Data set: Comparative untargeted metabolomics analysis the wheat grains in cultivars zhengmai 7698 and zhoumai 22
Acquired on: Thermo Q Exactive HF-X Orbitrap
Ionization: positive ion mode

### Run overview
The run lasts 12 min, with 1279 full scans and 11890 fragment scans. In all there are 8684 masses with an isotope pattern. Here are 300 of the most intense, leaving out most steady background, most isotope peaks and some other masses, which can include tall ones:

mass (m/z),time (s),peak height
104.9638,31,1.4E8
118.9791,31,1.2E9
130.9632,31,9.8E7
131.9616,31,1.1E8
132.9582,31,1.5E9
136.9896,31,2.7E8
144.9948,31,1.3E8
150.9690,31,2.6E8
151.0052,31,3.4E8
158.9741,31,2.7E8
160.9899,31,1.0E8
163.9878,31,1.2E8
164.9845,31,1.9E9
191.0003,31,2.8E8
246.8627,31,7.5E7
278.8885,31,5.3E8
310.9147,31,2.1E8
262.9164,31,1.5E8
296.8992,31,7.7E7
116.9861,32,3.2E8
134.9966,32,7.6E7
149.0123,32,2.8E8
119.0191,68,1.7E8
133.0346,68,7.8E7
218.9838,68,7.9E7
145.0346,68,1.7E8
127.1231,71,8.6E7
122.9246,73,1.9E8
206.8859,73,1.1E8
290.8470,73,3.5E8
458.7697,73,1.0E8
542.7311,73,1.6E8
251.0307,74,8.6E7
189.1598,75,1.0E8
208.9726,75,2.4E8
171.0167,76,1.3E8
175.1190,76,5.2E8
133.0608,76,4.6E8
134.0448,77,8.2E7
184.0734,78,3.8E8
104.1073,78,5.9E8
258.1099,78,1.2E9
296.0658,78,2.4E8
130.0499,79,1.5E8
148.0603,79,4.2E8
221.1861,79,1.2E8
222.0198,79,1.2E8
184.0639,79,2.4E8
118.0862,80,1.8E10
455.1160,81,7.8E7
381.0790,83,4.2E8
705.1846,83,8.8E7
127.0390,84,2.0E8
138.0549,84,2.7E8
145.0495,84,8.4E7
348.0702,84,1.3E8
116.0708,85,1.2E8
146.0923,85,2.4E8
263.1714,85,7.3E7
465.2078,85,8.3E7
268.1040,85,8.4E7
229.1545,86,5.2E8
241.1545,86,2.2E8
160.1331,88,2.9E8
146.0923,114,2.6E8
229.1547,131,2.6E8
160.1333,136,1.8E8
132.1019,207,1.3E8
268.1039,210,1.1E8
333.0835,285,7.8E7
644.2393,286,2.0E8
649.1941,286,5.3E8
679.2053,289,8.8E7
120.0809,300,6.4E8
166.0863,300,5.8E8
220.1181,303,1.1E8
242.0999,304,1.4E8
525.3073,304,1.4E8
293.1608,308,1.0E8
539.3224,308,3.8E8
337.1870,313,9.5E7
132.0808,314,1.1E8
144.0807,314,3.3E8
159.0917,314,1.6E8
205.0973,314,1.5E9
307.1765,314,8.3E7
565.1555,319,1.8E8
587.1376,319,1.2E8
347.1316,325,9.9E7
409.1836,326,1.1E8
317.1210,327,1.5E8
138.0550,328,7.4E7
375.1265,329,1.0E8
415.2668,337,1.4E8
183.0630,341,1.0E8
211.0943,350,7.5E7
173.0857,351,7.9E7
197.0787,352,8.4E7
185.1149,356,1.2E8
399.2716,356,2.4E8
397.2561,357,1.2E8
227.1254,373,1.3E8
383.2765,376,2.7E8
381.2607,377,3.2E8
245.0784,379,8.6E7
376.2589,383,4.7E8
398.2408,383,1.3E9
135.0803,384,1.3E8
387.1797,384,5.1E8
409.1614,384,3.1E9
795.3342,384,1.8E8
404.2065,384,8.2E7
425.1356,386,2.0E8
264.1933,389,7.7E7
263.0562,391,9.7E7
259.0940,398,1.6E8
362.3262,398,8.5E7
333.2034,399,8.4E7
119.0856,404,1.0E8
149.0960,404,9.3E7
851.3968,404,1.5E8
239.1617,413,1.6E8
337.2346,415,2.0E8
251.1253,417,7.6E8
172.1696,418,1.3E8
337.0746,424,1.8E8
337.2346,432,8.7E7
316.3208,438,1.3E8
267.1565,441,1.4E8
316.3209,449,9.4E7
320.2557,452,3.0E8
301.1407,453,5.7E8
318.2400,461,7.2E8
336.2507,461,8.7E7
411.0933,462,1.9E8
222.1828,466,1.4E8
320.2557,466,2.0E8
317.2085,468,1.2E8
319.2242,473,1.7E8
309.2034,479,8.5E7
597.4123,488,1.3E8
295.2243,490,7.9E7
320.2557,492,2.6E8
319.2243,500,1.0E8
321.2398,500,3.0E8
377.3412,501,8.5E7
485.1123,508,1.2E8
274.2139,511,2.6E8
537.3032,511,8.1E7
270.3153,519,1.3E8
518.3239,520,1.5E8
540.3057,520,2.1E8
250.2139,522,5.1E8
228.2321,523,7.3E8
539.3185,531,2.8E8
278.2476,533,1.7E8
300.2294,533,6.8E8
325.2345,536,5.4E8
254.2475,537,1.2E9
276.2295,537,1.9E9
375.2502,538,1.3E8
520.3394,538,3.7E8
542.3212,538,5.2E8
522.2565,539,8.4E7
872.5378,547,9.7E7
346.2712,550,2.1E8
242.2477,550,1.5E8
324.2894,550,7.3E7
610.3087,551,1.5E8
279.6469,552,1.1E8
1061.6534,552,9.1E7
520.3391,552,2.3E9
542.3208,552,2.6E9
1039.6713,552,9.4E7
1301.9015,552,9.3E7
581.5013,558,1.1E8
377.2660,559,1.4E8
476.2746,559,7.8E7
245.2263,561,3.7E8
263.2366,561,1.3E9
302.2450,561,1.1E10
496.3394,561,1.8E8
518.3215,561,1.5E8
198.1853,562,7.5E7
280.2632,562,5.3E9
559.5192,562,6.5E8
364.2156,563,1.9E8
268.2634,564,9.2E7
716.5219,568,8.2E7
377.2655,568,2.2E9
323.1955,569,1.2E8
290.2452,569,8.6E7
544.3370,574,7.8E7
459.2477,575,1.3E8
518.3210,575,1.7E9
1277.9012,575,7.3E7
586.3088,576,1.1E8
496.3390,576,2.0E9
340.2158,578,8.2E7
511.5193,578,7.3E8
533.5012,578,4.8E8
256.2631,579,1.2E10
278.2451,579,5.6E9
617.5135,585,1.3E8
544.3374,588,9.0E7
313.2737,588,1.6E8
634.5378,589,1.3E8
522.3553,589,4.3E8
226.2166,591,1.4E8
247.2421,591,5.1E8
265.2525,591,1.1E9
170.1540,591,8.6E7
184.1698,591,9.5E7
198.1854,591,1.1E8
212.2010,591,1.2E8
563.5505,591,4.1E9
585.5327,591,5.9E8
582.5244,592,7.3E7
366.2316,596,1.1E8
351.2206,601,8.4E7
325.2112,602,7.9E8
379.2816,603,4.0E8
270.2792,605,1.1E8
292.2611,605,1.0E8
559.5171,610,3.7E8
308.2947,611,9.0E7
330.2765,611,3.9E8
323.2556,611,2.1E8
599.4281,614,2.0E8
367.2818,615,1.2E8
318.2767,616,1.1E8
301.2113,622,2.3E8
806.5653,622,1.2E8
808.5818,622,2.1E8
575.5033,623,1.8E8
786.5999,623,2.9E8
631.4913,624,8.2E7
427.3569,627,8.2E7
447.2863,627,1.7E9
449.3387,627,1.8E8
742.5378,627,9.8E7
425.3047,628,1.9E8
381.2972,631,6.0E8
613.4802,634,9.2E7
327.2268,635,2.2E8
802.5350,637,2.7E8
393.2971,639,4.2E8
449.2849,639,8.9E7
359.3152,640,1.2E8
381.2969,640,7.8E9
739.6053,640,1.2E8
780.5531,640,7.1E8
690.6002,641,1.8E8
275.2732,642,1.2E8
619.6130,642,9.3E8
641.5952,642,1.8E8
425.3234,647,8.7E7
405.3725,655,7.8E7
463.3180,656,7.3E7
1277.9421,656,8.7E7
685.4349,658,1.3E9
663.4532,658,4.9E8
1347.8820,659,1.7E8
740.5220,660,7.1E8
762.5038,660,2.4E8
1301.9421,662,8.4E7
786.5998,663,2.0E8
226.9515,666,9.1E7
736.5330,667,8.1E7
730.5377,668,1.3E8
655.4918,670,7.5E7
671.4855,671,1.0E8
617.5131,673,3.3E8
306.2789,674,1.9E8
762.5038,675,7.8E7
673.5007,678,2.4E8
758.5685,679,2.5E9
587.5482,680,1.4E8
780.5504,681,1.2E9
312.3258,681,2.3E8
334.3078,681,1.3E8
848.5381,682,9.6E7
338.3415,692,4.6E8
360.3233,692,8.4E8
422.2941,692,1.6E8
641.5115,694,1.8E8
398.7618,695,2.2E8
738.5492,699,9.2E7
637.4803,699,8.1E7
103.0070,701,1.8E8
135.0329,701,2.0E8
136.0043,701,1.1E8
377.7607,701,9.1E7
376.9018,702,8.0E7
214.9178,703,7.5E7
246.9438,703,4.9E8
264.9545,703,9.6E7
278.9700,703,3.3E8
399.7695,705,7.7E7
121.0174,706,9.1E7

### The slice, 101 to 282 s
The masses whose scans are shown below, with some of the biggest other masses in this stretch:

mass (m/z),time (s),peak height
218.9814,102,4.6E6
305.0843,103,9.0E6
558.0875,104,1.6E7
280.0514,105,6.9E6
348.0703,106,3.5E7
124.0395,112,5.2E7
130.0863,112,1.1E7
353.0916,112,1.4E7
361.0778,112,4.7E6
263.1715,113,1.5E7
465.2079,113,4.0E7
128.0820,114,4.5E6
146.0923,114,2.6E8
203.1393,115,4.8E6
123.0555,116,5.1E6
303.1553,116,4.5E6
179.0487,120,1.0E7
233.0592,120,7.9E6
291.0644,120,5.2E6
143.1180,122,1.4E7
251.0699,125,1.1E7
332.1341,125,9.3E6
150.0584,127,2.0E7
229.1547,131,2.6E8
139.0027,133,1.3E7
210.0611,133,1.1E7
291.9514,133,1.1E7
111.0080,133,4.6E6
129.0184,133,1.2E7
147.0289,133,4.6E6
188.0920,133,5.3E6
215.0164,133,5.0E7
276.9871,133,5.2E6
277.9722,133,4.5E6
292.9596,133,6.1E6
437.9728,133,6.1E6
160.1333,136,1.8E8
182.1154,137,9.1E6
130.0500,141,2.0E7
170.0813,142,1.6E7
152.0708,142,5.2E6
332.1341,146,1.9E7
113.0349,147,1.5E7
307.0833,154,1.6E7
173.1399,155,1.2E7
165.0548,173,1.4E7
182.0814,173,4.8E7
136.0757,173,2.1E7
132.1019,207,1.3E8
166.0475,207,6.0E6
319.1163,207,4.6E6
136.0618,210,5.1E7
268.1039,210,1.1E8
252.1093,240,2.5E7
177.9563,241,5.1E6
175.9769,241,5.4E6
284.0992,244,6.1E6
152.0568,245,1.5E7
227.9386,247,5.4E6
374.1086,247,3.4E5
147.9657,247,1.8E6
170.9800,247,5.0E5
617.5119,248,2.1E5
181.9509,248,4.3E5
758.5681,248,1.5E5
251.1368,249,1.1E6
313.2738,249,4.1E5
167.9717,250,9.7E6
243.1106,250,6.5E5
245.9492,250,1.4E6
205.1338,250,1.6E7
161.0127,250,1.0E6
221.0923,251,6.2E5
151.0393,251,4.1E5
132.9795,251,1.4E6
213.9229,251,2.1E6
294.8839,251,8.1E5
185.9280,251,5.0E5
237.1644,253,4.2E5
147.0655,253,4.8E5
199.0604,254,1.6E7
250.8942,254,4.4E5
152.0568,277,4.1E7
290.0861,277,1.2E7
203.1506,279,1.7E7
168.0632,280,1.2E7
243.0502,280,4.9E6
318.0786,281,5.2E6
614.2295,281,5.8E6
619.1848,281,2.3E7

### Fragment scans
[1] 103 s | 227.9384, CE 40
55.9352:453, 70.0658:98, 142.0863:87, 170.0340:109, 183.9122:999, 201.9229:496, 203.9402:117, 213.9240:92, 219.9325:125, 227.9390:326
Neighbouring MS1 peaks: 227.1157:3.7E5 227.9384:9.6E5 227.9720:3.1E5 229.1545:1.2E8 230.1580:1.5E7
Likely inorganic or metal-containing ion. (p = 0.80)

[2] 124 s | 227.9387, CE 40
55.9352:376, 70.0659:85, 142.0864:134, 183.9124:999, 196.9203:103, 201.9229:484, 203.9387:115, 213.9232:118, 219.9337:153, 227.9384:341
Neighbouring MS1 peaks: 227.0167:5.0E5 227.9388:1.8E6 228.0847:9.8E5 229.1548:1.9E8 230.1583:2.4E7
Likely inorganic or metal-containing ion. (p = 0.80)

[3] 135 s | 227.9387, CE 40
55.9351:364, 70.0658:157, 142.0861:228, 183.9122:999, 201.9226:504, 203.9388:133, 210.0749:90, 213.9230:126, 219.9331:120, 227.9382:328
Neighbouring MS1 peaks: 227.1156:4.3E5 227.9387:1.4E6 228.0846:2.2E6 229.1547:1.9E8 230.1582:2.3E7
Likely inorganic or metal-containing ion. (p = 0.80) The spectrum may be mixed.

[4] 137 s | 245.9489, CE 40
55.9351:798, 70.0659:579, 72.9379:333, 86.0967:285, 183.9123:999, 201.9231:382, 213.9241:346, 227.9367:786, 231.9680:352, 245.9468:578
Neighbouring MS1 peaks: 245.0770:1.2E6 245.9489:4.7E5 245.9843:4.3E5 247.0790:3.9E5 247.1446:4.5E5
Likely inorganic or metal-containing ion. (p = 0.80) The spectrum may be mixed.

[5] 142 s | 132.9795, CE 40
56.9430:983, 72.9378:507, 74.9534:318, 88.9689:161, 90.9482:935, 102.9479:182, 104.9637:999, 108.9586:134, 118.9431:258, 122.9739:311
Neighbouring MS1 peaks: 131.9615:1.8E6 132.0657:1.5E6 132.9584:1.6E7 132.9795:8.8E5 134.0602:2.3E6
Likely inorganic or metal-containing ion. (p = 0.80) The spectrum may be mixed.

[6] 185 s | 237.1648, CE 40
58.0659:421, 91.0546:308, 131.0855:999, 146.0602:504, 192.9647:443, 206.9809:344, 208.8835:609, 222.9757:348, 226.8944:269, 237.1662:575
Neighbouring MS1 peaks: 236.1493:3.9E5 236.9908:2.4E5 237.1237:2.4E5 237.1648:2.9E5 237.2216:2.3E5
Small ions: 131.0855 C10H11+, 91.0546 C7H7+, 58.0659 C3H8N+. The spectrum may be mixed.

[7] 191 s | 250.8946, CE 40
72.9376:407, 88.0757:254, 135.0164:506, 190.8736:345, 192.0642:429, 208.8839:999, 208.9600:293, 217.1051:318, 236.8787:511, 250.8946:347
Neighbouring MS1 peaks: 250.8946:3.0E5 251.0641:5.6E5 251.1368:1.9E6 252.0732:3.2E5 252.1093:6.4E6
Likely inorganic or metal-containing ion. (p = 0.80) The spectrum may be mixed.

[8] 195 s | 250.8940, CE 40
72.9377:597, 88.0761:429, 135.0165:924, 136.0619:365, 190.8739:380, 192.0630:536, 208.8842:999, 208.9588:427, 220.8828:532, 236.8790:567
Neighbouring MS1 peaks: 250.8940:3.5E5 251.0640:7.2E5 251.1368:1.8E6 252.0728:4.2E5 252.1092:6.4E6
Likely inorganic or metal-containing ion. (p = 0.80) The spectrum may be mixed.

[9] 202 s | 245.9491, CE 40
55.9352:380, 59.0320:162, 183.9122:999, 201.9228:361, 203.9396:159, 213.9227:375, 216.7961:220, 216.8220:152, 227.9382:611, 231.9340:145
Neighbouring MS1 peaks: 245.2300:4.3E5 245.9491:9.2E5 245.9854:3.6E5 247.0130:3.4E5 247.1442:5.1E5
Likely inorganic or metal-containing ion. (p = 0.80) The spectrum may be mixed.

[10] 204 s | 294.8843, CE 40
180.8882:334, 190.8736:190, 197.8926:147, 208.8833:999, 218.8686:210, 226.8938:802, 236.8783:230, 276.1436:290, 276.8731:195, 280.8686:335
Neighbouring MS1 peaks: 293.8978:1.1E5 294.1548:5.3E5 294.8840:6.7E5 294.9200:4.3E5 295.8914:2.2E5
Likely inorganic or metal-containing ion. (p = 0.80) The spectrum may be mixed.

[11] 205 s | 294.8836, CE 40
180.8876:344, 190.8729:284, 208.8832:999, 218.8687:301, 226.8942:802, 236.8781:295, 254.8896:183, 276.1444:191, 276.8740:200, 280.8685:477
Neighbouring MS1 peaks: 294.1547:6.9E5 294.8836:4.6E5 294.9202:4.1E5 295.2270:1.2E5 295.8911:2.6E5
Likely inorganic or metal-containing ion. (p = 0.80) The spectrum may be mixed.

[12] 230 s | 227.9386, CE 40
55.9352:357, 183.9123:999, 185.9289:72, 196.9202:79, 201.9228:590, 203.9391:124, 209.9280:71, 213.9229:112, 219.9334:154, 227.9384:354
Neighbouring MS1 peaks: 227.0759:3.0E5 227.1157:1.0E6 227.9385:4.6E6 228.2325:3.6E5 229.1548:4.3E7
Likely inorganic or metal-containing ion. (p = 0.80)

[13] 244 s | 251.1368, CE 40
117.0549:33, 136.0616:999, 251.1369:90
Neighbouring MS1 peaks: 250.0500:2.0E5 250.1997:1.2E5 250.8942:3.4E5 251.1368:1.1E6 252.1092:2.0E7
Ion formula C11H20N2NaO3+; adduct and structure open. This ion alone may not settle the call. (p = 0.97)

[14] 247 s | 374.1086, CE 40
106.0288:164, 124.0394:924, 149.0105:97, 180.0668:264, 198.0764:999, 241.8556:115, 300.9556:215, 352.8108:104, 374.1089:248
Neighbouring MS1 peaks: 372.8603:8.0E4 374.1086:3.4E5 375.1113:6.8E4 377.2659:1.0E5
C15H20NO10+; most likely C15H19NO10 as [M+H]+. No structure assigned. (p = 0.93).
Fragment ions:
- 106.0288 C6H4NO+
- 124.0394 C6H6NO2+
- 180.0668 C9H10NO3+
- 198.0764 C9H12NO4+
- 374.1089 C15H20NO10+ precursor
Chance of each structure for C15H19NO10 [M+H]+:
- O=C(OCC(O)COC1OC(C(=O)O)C(O)C(O)C1O)c1cccnc1 (in silico): 0.15
- O=C(OCC(CO)OC1OC(C(=O)O)C(O)C(O)C1O)c1cccnc1 (in silico): 0.06
- something else: 0.79

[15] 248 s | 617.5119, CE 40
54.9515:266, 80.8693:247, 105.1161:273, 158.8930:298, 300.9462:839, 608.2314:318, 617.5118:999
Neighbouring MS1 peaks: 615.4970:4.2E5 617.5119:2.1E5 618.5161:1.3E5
Likely inorganic or metal-containing ion. (p = 0.65)

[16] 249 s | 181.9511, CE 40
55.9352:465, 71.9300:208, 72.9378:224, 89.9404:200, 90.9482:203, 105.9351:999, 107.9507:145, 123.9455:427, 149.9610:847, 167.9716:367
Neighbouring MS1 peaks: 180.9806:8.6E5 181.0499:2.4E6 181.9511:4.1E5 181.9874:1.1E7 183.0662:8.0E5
Likely inorganic or metal-containing ion. (p = 0.80) The spectrum may be mixed.

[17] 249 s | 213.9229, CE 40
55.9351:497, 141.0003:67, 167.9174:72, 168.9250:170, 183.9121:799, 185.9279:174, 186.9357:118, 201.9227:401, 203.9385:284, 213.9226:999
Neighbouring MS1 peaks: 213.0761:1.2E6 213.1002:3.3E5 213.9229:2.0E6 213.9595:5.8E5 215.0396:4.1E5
Likely inorganic or metal-containing ion. (p = 0.80)

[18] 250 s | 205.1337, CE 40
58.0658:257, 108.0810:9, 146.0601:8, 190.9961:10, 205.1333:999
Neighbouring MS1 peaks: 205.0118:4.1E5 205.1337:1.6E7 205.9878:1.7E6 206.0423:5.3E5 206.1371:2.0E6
C12H17N2O+; most likely C12H16N2O as [M+H]+. No structure assigned. (p = 0.93).
Fragment ions:
- 58.0658 C3H8N+
- 205.1333 C12H17N2O+ precursor
Chance of each structure for C12H16N2O [M+H]+:
- N-Methylcytisine, CN1CC2CC(C1)c1cccc(=O)n1C2: 0.49
- something else: 0.51

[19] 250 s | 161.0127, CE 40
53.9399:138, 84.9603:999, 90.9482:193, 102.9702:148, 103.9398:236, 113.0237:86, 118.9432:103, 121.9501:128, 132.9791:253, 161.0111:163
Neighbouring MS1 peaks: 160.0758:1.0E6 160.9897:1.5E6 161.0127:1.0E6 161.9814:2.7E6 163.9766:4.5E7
Likely inorganic or metal-containing ion. (p = 0.80) The spectrum may be mixed.

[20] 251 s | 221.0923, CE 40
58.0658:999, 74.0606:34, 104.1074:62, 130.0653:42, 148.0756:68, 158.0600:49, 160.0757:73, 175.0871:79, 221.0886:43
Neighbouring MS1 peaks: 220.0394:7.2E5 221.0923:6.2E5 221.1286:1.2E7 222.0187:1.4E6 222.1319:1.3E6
C11H13N2O3+; most likely C11H12N2O3 as [M+H]+. No structure assigned. (p = 0.85) The spectrum may be mixed.
Fragment ions:
- 58.0658 C3H8N+
- 130.0653 C9H8N+ loss of C2H5NO3
- 148.0756 C9H10NO+ loss of C2H3NO2
- 158.0600 C10H8NO+ loss of CH5NO2
- 160.0757 C10H10NO+ loss of CH3NO2
- 175.0871 C10H11N2O+ loss of CH2O2
Chance of each structure for C11H12N2O3 [M+H]+:
- Oxindolylalanine, NC(CC1C(=O)Nc2ccccc21)C(=O)O: 0.30
- 5-hydroxy-l-tryptophan, NC(Cc1c[nH]c2ccc(O)cc12)C(=O)O: 0.15
- O=C(O)C1CC2c3ccccc3NOC2N1: 0.03
- something else: 0.52

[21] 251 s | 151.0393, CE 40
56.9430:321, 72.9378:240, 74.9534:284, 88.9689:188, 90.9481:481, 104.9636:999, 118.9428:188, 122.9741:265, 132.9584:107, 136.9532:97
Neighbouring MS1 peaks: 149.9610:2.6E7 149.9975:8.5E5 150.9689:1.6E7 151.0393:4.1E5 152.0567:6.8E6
Likely inorganic or metal-containing ion. (p = 0.80) The spectrum may be mixed.

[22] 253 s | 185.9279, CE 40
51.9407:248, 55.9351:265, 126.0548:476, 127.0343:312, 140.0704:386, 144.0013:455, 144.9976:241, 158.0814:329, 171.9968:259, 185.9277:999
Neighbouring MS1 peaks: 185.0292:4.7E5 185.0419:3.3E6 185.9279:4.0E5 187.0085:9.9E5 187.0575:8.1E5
No confident match or formula. The spectrum may be mixed.

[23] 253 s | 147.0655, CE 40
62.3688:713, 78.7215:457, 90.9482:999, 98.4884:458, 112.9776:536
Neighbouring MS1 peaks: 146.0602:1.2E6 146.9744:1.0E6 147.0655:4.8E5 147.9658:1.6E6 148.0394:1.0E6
Ion formula C6H11O4+; adduct and structure open. This scan alone may not settle the call. Some main peaks are unassigned, so the spectrum may be mixed. The spectrum may be mixed.

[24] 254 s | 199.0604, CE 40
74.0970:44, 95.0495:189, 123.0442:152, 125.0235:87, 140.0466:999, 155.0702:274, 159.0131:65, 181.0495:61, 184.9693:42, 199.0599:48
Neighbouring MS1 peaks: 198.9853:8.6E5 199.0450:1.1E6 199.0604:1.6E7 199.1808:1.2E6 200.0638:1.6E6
[M+H]+ of Syringic acid (C9H10O5); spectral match. c1(OC)cc(C(=O)O)cc(OC)c1O. Compound class: Benzenoids / Benzene and substituted derivatives.
Fragment ions:
- 95.0495 C6H7O+
- 123.0442 C7H7O2+ loss of C2H4O3
- 125.0235 C6H5O3+ loss of C3H6O2
- 140.0466 C7H8O3+•
- 155.0702 C8H11O3+ loss of CO2
- 181.0495 C9H9O4+ loss of H2O
- 199.0599 C9H11O5+ precursor

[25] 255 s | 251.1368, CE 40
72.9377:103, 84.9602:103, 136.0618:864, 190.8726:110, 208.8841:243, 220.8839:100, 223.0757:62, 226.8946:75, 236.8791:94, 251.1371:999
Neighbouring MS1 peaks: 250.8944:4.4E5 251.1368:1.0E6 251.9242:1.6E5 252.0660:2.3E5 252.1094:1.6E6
Ion formula C11H20N2NaO3+; adduct and structure open. This ion alone may not settle the call. (p = 0.97)

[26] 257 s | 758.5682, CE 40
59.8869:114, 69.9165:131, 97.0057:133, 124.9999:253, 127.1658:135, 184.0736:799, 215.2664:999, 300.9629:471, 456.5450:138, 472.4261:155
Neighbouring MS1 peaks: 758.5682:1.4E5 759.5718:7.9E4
phosphatidylcholine; PC 34:2; C42H80NO8P; [M+H]+.
Fragment ions:
- 97.0057 CH6O3P+
- 124.9999 C2H6O4P+
- 184.0736 C5H15NO4P+

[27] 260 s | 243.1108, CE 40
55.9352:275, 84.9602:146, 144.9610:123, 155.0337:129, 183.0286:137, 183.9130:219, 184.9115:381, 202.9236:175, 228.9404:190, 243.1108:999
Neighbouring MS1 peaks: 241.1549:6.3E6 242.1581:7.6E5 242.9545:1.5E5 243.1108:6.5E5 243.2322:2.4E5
Ion formula C12H16N2NaO2+; adduct and structure open. This ion alone may not settle the call.

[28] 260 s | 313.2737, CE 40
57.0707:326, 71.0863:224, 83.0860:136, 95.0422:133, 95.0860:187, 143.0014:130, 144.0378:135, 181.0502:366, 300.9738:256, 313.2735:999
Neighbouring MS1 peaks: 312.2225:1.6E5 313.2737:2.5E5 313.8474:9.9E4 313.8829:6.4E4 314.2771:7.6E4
Ion formula C19H37O3+; adduct and structure open. The spectrum may be mixed.

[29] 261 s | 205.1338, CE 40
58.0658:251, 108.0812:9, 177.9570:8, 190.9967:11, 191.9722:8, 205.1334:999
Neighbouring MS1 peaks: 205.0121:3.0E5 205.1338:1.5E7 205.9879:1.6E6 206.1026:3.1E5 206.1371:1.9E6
C12H17N2O+; most likely C12H16N2O as [M+H]+. No structure assigned. (p = 0.93).
Fragment ions:
- 58.0658 C3H8N+
- 205.1334 C12H17N2O+ precursor
Chance of each structure for C12H16N2O [M+H]+:
- N-Methylcytisine, CN1CC2CC(C1)c1cccc(=O)n1C2: 0.49
- something else: 0.51

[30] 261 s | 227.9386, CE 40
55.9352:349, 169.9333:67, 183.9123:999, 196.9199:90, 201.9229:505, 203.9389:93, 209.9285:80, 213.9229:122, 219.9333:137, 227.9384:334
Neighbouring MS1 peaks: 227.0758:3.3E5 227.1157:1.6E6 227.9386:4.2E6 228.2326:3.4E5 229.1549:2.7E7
Likely inorganic or metal-containing ion. (p = 0.80)

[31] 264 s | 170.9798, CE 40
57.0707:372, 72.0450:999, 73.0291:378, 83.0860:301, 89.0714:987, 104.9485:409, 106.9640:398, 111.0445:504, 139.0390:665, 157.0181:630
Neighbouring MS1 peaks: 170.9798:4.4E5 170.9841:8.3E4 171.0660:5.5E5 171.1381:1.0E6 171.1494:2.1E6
Precursor loses CH2O2 + H2O to 106.9640. The spectrum may be mixed.

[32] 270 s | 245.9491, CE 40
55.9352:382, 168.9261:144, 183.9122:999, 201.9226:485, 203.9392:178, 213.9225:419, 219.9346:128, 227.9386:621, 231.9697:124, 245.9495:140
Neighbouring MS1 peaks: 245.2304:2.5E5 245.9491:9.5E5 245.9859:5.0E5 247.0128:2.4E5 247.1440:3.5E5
Likely inorganic or metal-containing ion. (p = 0.80)

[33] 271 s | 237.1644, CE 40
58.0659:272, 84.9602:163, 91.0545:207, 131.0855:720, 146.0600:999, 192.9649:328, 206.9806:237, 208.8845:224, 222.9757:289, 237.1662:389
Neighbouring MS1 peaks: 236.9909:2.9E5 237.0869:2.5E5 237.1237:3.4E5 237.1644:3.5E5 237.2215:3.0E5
Small ions: 131.0855 C10H11+, 91.0545 C7H7+, 58.0659 C3H8N+. The spectrum may be mixed.

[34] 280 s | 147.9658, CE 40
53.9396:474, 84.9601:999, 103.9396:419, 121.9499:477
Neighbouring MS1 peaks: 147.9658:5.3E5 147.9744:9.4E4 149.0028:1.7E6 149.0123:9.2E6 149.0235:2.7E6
Likely inorganic or metal-containing ion. (p = 0.65) The spectrum may be mixed.

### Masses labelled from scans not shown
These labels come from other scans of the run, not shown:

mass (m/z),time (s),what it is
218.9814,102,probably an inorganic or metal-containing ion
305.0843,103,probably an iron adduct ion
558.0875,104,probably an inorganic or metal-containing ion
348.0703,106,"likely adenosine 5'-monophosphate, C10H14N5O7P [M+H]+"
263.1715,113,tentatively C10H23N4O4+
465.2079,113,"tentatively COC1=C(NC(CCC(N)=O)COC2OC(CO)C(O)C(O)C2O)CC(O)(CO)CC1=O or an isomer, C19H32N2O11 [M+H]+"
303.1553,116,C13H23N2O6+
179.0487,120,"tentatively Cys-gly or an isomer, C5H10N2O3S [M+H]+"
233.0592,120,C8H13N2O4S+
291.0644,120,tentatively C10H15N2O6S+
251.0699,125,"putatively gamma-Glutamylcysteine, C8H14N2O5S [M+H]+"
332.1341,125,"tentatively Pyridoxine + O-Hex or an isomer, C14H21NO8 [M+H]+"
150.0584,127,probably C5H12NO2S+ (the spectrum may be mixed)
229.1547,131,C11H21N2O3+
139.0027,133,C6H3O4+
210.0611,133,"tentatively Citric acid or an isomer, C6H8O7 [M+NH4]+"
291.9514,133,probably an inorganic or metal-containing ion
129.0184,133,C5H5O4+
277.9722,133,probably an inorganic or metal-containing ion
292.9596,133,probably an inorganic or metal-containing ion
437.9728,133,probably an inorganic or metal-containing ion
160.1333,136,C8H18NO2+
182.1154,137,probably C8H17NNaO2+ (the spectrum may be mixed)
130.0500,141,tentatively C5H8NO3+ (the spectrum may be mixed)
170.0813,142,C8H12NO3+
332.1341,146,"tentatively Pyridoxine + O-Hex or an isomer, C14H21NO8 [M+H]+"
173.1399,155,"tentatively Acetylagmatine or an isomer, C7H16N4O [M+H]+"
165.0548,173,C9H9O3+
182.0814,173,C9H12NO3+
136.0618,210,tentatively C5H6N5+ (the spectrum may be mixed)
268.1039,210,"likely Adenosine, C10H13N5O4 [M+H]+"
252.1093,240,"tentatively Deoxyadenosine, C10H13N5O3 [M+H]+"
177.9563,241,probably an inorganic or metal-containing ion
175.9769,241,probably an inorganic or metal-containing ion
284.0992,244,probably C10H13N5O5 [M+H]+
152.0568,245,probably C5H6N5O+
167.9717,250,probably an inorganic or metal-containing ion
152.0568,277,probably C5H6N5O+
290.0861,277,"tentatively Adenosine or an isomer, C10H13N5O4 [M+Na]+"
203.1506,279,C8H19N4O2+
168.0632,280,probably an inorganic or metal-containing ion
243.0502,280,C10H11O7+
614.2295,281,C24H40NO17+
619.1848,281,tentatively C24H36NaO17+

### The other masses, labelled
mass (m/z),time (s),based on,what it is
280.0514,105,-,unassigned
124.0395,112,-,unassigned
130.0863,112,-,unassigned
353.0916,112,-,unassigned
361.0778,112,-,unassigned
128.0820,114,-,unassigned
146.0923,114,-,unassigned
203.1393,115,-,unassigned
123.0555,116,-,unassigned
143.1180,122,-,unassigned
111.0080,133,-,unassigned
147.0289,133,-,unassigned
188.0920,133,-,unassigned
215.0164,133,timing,probably [M+Na]+ of the molecule that gives 210.0611 (tentatively Citric acid or an isomer)
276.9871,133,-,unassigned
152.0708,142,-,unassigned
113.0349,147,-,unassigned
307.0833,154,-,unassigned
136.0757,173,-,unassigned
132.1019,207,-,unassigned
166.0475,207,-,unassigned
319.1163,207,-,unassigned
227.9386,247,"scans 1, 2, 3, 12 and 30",probably an inorganic or metal-containing ion
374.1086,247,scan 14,probably C15H19NO10 [M+H]+
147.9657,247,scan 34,probably an inorganic or metal-containing ion
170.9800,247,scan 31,unassigned
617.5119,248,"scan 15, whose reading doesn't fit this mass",unassigned
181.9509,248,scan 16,probably an inorganic or metal-containing ion
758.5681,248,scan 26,"PC 34:2, C42H80NO8P [M+H]+"
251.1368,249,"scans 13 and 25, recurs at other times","probably C11H20N2NaO3+ (perhaps background, or a peak's tail)"
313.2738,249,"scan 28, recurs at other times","probably C19H37O3+ (the spectrum may be mixed) (perhaps background, or a peak's tail)"
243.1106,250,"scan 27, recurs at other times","probably C12H16N2NaO2+ (perhaps background, or a peak's tail)"
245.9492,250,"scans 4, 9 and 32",probably an inorganic or metal-containing ion
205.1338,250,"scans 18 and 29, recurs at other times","probably C12H16N2O [M+H]+ (perhaps background, or a peak's tail)"
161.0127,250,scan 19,probably an inorganic or metal-containing ion
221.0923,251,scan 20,probably C11H12N2O3 [M+H]+ (the spectrum may be mixed)
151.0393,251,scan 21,probably an inorganic or metal-containing ion
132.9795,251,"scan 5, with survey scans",probably an isotope peak of 130.9819
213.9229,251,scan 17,probably an inorganic or metal-containing ion
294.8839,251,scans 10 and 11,probably an inorganic or metal-containing ion
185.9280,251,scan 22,unassigned
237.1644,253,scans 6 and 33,unassigned
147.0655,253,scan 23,probably C6H11O4+ (the spectrum may be mixed)
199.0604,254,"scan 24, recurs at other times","putatively Syringic acid, C9H10O5 [M+H]+ (perhaps background, or a peak's tail)"
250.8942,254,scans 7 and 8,probably an inorganic or metal-containing ion
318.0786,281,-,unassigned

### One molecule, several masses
- At 133 s, 2 masses probably come from one molecule, tentatively Citric acid or an isomer (C6H8O7): 210.0611 [M+NH4]+ and 215.0164 [M+Na]+.